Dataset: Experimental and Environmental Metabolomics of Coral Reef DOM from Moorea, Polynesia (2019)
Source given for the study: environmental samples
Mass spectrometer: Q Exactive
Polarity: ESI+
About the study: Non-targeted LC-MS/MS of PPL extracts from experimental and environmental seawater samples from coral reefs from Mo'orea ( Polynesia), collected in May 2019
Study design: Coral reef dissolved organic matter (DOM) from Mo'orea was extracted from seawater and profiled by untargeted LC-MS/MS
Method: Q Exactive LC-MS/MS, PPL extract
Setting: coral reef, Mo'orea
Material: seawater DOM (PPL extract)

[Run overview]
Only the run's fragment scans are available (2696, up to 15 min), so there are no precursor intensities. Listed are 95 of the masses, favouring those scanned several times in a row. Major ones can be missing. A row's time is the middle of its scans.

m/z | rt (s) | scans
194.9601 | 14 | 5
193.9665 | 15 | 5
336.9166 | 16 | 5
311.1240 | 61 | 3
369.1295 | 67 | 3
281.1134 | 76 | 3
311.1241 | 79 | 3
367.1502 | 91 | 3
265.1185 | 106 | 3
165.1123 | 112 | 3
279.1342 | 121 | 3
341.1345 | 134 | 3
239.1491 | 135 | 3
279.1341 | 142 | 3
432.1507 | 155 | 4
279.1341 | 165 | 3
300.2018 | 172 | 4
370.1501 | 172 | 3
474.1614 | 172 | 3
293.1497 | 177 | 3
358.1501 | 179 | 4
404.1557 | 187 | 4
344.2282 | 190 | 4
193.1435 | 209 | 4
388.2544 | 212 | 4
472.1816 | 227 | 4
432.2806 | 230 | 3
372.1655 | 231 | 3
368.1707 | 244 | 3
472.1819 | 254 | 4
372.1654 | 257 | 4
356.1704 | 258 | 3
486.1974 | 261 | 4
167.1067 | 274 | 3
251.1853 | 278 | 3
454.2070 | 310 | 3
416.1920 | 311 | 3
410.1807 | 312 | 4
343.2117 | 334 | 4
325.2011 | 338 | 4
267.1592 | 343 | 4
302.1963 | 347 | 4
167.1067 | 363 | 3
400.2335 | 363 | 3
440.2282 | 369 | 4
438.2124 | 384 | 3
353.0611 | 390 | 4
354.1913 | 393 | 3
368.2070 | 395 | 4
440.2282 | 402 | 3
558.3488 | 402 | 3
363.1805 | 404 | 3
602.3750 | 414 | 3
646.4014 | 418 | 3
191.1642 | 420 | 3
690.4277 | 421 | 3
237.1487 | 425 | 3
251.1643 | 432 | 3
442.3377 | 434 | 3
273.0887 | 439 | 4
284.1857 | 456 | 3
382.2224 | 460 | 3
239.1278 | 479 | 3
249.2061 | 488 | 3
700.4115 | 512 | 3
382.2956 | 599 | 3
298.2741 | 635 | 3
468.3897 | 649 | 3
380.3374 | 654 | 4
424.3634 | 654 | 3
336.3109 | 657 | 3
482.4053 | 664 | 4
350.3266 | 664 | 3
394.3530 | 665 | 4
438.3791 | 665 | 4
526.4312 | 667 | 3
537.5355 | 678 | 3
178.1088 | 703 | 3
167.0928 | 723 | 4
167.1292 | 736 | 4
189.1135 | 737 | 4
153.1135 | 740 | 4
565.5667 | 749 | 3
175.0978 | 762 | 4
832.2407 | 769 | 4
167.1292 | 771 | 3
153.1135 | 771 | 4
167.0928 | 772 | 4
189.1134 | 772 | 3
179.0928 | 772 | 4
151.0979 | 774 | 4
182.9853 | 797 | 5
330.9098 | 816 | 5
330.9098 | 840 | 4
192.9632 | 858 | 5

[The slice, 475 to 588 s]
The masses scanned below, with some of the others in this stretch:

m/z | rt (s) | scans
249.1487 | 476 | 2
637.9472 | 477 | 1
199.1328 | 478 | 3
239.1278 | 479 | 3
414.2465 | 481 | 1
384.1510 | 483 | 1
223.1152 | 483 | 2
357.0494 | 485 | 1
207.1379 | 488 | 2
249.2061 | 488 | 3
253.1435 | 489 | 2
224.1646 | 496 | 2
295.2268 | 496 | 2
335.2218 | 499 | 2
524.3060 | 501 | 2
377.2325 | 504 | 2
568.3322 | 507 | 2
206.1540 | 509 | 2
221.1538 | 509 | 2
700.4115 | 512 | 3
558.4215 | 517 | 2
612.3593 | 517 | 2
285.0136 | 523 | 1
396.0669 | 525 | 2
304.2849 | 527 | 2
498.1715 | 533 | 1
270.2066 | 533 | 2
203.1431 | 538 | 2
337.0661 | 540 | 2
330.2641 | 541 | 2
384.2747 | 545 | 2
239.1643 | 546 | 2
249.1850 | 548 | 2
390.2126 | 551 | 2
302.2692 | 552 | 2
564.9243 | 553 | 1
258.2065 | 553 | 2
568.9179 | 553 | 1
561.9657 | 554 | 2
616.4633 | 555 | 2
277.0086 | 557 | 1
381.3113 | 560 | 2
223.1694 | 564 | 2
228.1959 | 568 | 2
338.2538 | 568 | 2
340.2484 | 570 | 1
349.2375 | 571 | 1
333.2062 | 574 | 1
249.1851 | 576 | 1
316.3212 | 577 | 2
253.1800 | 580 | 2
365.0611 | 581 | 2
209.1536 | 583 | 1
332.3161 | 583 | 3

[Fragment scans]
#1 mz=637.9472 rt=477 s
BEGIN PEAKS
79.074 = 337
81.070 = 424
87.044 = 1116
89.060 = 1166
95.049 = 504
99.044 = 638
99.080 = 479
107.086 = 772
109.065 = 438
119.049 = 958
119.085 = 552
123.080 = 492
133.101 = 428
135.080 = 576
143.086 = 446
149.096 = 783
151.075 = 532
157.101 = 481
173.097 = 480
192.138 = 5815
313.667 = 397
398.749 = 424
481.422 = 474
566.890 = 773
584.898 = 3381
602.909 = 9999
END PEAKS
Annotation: Neutral losses: H2O + NH3 to 602.909. By mass alone: 149.096 C10H13O+, 119.085 C9H11+, 107.086 C8H11+, 99.044 C5H7O2+, 95.049 C6H7O+, 89.060 C4H9O2+, 87.044 C4H7O2+. No confident formula. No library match.

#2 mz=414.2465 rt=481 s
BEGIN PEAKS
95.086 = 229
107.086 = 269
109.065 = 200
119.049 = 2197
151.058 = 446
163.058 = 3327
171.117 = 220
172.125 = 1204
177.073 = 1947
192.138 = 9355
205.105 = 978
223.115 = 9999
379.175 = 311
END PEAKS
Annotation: Candidate ion formulas, none certain: C25H36NO2S+ 0.86. The first would be C25H35NO2S as [M+H]+. If C25H36NO2S+: fragment formulas: 223.115 C13H19OS+, 205.105 C13H17S+, 192.138 C12H18NO+, 177.073 C11H13S+, 163.058 C10H11S+, 151.058 C9H11S+, 119.049 C8H7O+. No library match.

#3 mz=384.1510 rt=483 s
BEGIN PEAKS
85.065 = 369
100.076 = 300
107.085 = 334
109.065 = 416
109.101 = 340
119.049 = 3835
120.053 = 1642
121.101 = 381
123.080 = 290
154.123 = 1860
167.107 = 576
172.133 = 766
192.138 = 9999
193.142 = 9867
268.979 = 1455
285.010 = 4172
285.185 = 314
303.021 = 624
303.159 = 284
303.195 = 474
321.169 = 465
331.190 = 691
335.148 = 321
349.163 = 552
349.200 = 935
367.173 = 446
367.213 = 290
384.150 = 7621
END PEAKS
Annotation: Likely siloxane background ion. A better scan would help confirm this.

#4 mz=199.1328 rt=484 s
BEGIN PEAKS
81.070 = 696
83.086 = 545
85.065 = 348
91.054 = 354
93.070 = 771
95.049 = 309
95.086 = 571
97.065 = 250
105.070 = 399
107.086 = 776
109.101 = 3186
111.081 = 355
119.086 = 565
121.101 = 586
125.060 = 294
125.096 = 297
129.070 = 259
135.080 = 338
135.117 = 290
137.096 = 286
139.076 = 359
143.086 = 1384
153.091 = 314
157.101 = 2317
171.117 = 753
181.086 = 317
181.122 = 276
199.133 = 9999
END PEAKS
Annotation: C11H19O3+; most likely C11H18O3 as [M+H]+. No structure assigned.
Assigned peaks:
81.070 = C6H9+
83.086 = C6H11+
85.065 = C5H9O+
91.054 = C7H7+
93.070 = C7H9+
95.049 = C6H7O+
95.086 = C7H11+
97.065 = C6H9O+
105.070 = C8H9+
107.086 = C8H11+ loss of C3H8O3
109.101 = C8H13+ loss of C3H6O3
111.081 = C7H11O+ loss of C4H8O2
119.086 = C9H11+
121.101 = C9H13+ loss of C2H6O3
125.060 = C7H9O2+ loss of C4H10O
125.096 = C8H13O+ loss of C3H6O2
129.070 = C10H9+
135.080 = C9H11O+
135.117 = C10H15+ loss of CH2O2 + H2O
137.096 = C9H13O+ loss of C2H6O2
139.076 = C8H11O2+ loss of C3H8O
153.091 = C9H13O2+ loss of C2H6O
181.122 = C11H17O2+ loss of H2O
199.133 = C11H19O3+ precursor

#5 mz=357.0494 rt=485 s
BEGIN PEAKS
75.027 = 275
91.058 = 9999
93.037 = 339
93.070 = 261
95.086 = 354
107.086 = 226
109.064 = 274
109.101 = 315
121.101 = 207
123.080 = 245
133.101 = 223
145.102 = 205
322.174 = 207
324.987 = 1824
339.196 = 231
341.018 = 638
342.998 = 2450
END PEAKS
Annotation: Candidate ion formulas, none certain: C15H18ClN2O2S2+ 0.12. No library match.

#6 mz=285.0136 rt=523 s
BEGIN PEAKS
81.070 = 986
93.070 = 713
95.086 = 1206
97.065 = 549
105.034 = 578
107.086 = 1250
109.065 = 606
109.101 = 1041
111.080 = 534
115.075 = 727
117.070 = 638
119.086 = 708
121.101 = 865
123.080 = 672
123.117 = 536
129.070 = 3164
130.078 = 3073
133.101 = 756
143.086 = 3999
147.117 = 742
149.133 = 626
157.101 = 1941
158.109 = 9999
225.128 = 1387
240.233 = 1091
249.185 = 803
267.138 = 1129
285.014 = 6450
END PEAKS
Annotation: By mass alone: 81.070 C6H9+. No confident formula. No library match.

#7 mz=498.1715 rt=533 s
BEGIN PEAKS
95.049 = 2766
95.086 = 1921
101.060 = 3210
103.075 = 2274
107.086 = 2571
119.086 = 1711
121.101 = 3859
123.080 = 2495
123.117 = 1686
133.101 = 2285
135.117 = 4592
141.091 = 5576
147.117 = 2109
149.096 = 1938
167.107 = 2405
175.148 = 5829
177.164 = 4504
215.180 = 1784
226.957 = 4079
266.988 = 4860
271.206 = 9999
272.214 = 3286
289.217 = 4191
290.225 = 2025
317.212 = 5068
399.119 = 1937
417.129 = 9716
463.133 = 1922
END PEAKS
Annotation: Neutral losses: H2O + NH3 to 463.133. By mass alone: 149.096 C10H13O+, 147.117 C11H15+, 141.091 C8H13O2+, 135.117 C10H15+, 133.101 C10H13+, 123.117 C9H15+, 123.080 C8H11O+, 121.101 C9H13+, 119.086 C9H11+, 107.086 C8H11+, 103.075 C5H11O2+, 101.060 C5H9O2+, 95.086 C7H11+, 95.049 C6H7O+. Candidate ion formulas, none certain: C17H34NNaO12P+ 0.12. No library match.

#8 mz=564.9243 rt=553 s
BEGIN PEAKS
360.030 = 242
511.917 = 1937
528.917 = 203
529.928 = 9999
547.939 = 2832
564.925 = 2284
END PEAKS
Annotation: Likely inorganic or metal-containing ion.

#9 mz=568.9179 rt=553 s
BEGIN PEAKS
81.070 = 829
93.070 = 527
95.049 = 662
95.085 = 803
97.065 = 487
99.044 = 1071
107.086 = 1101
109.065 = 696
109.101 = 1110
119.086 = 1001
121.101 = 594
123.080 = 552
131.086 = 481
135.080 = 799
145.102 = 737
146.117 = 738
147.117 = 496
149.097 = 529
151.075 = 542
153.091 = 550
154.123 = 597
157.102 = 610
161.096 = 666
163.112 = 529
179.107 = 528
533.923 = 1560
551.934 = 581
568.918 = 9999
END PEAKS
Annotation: By mass alone: 163.112 C11H15O+, 157.102 C12H13+, 149.097 C10H13O+, 147.117 C11H15+, 146.117 C7H16NO2+, 145.102 C11H13+, 135.080 C9H11O+, 131.086 C10H11+, 123.080 C8H11O+, 121.101 C9H13+, 119.086 C9H11+, 109.101 C8H13+, 109.065 C7H9O+, 107.086 C8H11+, 99.044 C5H7O2+, 97.065 C6H9O+, 95.085 C7H11+, 95.049 C6H7O+, 93.070 C7H9+, 81.070 C6H9+. No confident formula. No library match.

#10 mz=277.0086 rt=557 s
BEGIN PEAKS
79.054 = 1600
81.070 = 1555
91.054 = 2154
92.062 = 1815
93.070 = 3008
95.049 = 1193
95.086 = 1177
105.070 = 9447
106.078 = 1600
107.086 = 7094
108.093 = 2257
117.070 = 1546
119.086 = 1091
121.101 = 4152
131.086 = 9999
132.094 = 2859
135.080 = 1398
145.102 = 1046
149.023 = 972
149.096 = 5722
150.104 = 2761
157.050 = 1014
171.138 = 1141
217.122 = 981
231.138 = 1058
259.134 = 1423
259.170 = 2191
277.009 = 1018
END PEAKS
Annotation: No confident formula. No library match.

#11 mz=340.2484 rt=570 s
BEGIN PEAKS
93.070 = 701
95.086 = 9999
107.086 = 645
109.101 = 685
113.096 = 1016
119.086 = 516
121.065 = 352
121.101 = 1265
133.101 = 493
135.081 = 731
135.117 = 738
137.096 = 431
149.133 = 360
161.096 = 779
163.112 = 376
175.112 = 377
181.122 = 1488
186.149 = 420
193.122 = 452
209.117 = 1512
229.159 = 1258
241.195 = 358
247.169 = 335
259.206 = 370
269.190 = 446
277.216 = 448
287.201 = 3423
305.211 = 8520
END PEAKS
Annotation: The ion is C19H34NO4+.
Assigned peaks:
93.070 = C7H9+
95.086 = C7H11+
107.086 = C8H11+
109.101 = C8H13+
113.096 = C7H13O+
119.086 = C9H11+
121.101 = C9H13+
133.101 = C10H13+
135.081 = C9H11O+
135.117 = C10H15+
137.096 = C9H13O+
161.096 = C11H13O+
181.122 = C11H17O2+
186.149 = C10H20NO2+
193.122 = C12H17O2+
209.117 = C12H17O3+
229.159 = C16H21O+
269.190 = C19H25O+
277.216 = C18H29O2+ loss of CH5NO2
287.201 = C19H27O2+ loss of 2 H2O + NH3
305.211 = C19H29O3+ loss of H2O + NH3

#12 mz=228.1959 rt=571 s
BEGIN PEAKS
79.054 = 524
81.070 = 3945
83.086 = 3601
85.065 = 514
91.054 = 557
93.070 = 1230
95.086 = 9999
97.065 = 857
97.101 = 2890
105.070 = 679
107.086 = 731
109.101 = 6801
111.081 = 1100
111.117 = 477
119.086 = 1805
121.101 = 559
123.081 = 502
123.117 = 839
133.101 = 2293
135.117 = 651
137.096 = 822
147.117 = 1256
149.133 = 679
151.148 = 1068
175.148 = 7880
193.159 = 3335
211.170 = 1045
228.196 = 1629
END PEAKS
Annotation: The ion is C13H26NO2+.
Assigned peaks:
79.054 = C6H7+
81.070 = C6H9+
83.086 = C6H11+
85.065 = C5H9O+
91.054 = C7H7+
93.070 = C7H9+
95.086 = C7H11+
97.065 = C6H9O+
97.101 = C7H13+
105.070 = C8H9+
107.086 = C8H11+
109.101 = C8H13+
111.081 = C7H11O+
111.117 = C8H15+
119.086 = C9H11+
121.101 = C9H13+
123.081 = C8H11O+
123.117 = C9H15+
133.101 = C10H13+
135.117 = C10H15+
147.117 = C11H15+
149.133 = C11H17+
151.148 = C11H19+ loss of C2H7NO2
175.148 = C13H19+ loss of 2 H2O + NH3
193.159 = C13H21O+ loss of H2O + NH3
211.170 = C13H23O2+ loss of NH3
228.196 = C13H26NO2+ precursor

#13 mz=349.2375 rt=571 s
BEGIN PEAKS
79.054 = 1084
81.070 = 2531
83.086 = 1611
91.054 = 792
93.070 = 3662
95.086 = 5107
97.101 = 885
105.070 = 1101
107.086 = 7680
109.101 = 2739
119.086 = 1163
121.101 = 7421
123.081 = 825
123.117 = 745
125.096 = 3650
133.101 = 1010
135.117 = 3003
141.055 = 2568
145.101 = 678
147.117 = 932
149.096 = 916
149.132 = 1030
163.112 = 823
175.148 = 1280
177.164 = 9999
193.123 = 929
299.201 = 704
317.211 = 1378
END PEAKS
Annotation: The ion is C21H33O4+.
Assigned peaks:
79.054 = C6H7+
81.070 = C6H9+
83.086 = C6H11+
91.054 = C7H7+
93.070 = C7H9+
95.086 = C7H11+
97.101 = C7H13+
105.070 = C8H9+
107.086 = C8H11+
109.101 = C8H13+
119.086 = C9H11+
121.101 = C9H13+
123.081 = C8H11O+
123.117 = C9H15+
125.096 = C8H13O+
133.101 = C10H13+
135.117 = C10H15+
141.055 = C7H9O3+
145.101 = C11H13+
147.117 = C11H15+
149.096 = C10H13O+
149.132 = C11H17+
163.112 = C11H15O+
175.148 = C13H19+
177.164 = C13H21+
193.123 = C12H17O2+
299.201 = C20H27O2+
317.211 = C20H29O3+ loss of CH4O

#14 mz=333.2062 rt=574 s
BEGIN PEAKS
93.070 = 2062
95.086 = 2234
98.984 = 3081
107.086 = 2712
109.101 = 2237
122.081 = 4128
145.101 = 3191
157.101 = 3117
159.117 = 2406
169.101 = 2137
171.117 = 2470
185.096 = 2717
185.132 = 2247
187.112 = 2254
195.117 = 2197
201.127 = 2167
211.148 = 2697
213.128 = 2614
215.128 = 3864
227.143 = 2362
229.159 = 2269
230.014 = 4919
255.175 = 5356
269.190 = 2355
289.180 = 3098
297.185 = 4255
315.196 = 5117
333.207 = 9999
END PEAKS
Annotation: The ion is C20H29O4+.
Assigned peaks:
93.070 = C7H9+
95.086 = C7H11+
107.086 = C8H11+
109.101 = C8H13+
145.101 = C11H13+
157.101 = C12H13+
159.117 = C12H15+
169.101 = C13H13+
171.117 = C13H15+
185.096 = C13H13O+
185.132 = C14H17+
187.112 = C13H15O+
201.127 = C14H17O+
211.148 = C16H19+
213.128 = C15H17O+
215.128 = C11H19O4+
227.143 = C16H19O+
229.159 = C16H21O+
255.175 = C18H23O+ loss of C2H6O3
269.190 = C19H25O+ loss of CH2O2 + H2O
289.180 = C18H25O3+ loss of C2H4O
297.185 = C20H25O2+ loss of 2 H2O
315.196 = C20H27O3+ loss of H2O
333.207 = C20H29O4+ precursor

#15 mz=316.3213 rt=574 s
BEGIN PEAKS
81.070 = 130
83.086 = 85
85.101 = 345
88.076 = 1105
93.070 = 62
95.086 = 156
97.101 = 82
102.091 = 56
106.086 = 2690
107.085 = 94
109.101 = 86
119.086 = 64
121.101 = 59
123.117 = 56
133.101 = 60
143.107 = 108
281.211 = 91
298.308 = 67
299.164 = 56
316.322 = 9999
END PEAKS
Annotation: The ion is C19H42NO2+.
Assigned peaks:
81.070 = C6H9+
85.101 = C6H13+
95.086 = C7H11+
143.107 = C8H15O2+
316.322 = C19H42NO2+ precursor

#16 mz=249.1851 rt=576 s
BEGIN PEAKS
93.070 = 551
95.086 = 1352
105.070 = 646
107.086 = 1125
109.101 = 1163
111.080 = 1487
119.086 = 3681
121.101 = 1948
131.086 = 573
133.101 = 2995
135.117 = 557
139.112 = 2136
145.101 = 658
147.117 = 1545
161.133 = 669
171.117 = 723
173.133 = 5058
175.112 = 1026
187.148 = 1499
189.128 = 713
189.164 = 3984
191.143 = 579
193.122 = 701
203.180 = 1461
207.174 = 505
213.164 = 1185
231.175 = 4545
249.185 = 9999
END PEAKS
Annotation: The ion is C16H25O2+.
Assigned peaks:
93.070 = C7H9+
95.086 = C7H11+
105.070 = C8H9+
107.086 = C8H11+
109.101 = C8H13+
111.080 = C7H11O+
119.086 = C9H11+
121.101 = C9H13+
131.086 = C10H11+
133.101 = C10H13+
135.117 = C10H15+
139.112 = C9H15O+
145.101 = C11H13+
147.117 = C11H15+
161.133 = C12H17+ loss of C4H8O2
171.117 = C13H15+
173.133 = C13H17+ loss of C3H8O2
175.112 = C12H15O+ loss of C4H10O
187.148 = C14H19+ loss of C2H6O2
189.128 = C13H17O+ loss of C3H8O
189.164 = C14H21+ loss of C2H4O2
191.143 = C13H19O+ loss of C3H6O
193.122 = C12H17O2+ loss of C4H8
203.180 = C15H23+ loss of CH2O2
207.174 = C14H23O+ loss of C2H2O
213.164 = C16H21+ loss of 2 H2O
231.175 = C16H23O+ loss of H2O
249.185 = C16H25O2+ precursor

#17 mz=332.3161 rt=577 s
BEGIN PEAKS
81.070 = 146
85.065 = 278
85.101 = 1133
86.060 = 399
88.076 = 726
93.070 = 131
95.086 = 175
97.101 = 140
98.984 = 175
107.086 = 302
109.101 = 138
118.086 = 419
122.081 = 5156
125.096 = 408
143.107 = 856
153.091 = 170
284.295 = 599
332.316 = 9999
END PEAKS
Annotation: Tentative composition C19H42NO3+.
Assigned peaks:
85.065 = C5H9O+
85.101 = C6H13+
86.060 = C4H8NO+
88.076 = C4H10NO+
107.086 = C8H11+
118.086 = C5H12NO2+
122.081 = C4H12NO3+
125.096 = C8H13O+
143.107 = C8H15O2+
284.295 = C18H38NO+ loss of CH4O2
332.316 = C19H42NO3+ precursor

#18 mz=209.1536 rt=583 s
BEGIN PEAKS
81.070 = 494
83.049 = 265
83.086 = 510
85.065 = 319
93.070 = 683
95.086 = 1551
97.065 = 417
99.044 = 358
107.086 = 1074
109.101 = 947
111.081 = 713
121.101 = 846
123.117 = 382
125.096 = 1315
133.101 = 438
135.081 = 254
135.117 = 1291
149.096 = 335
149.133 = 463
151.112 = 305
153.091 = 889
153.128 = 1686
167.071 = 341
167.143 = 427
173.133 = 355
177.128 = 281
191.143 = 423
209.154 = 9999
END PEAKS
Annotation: The ion is C13H21O2+.
Assigned peaks:
81.070 = C6H9+
83.049 = C5H7O+
83.086 = C6H11+
85.065 = C5H9O+
93.070 = C7H9+
95.086 = C7H11+
97.065 = C6H9O+
99.044 = C5H7O2+
107.086 = C8H11+
109.101 = C8H13+
111.081 = C7H11O+ loss of C6H10O
121.101 = C9H13+ loss of C4H8O2
123.117 = C9H15+ loss of C4H6O2
125.096 = C8H13O+ loss of C5H8O
133.101 = C10H13+ loss of C3H8O2
135.081 = C9H11O+ loss of C4H10O
135.117 = C10H15+ loss of C3H6O2
149.096 = C10H13O+ loss of C3H8O
149.133 = C11H17+ loss of C2H4O2
151.112 = C10H15O+ loss of C3H6O
153.091 = C9H13O2+ loss of C4H8
153.128 = C10H17O+ loss of C3H4O
167.143 = C11H19O+ loss of C2H2O
173.133 = C13H17+ loss of 2 H2O
177.128 = C12H17O+ loss of CH4O
191.143 = C13H19O+ loss of H2O
209.154 = C13H21O2+ precursor

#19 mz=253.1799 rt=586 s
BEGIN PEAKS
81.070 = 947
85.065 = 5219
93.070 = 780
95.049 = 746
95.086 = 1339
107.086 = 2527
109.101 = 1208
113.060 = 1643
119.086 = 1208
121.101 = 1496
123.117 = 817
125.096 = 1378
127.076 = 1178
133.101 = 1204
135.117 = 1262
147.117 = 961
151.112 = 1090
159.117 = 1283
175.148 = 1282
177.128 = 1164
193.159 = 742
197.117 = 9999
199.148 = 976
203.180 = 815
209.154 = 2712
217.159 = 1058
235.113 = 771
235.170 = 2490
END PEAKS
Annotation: C15H25O3+; most likely C15H24O3 as [M+H]+. No structure assigned.
Assigned peaks:
81.070 = C6H9+
85.065 = C5H9O+
93.070 = C7H9+
95.049 = C6H7O+
95.086 = C7H11+
107.086 = C8H11+
109.101 = C8H13+
113.060 = C6H9O2+
119.086 = C9H11+
121.101 = C9H13+
123.117 = C9H15+
125.096 = C8H13O+
127.076 = C7H11O2+
133.101 = C10H13+
135.117 = C10H15+
147.117 = C11H15+
151.112 = C10H15O+
159.117 = C12H15+
175.148 = C13H19+ loss of C2H6O3
177.128 = C12H17O+ loss of C3H8O2
193.159 = C13H21O+ loss of C2H4O2
197.117 = C11H17O3+ loss of C4H8
199.148 = C15H19+ loss of 3 H2O
209.154 = C13H21O2+ loss of C2H4O
217.159 = C15H21O+ loss of 2 H2O
235.170 = C15H23O2+ loss of H2O

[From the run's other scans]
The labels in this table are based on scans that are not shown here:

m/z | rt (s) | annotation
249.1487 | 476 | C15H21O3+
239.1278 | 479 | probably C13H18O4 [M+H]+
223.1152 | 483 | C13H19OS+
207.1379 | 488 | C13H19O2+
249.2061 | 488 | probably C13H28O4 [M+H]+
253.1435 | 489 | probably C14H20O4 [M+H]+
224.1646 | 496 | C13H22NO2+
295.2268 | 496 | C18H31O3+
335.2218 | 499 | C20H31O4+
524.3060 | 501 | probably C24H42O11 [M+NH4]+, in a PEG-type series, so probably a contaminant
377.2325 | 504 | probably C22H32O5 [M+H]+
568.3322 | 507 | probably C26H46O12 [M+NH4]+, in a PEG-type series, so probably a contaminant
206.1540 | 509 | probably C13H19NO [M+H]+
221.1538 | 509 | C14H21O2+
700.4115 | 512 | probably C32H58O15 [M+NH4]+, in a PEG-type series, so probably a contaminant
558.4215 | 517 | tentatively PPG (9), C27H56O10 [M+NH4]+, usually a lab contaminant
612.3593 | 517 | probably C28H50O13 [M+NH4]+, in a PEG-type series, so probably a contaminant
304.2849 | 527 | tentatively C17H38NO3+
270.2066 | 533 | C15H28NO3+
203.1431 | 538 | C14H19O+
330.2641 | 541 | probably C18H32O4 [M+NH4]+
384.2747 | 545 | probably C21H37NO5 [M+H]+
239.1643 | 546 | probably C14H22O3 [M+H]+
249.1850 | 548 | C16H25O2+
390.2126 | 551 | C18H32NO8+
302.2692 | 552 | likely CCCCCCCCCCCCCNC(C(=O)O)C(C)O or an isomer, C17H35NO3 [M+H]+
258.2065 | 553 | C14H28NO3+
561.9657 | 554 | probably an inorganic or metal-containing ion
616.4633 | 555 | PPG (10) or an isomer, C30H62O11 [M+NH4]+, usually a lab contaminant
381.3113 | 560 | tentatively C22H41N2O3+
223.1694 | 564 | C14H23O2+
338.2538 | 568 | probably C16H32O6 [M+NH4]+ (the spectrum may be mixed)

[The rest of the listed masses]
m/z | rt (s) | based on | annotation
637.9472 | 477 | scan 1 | no label
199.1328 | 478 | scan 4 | probably C11H18O3 [M+H]+
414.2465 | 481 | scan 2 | no label
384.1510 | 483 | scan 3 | probably a siloxane background ion
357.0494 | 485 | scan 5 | no label
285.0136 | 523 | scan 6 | no label
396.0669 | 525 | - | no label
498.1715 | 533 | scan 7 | no label
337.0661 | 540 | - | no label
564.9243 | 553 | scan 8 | probably an inorganic or metal-containing ion
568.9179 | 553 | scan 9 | no label
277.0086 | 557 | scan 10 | no label
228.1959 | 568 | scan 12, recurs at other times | C13H26NO2+ (perhaps background, or a peak's tail)
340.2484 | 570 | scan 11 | C19H34NO4+
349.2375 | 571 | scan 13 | C21H33O4+
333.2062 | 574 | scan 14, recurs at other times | C20H29O4+ (perhaps background, or a peak's tail)
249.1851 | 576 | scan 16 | C16H25O2+
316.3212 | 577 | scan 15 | C19H42NO2+
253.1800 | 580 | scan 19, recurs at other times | probably C15H24O3 [M+H]+ (perhaps background, or a peak's tail)
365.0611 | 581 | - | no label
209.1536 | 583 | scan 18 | C13H21O2+
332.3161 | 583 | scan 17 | tentatively C19H42NO3+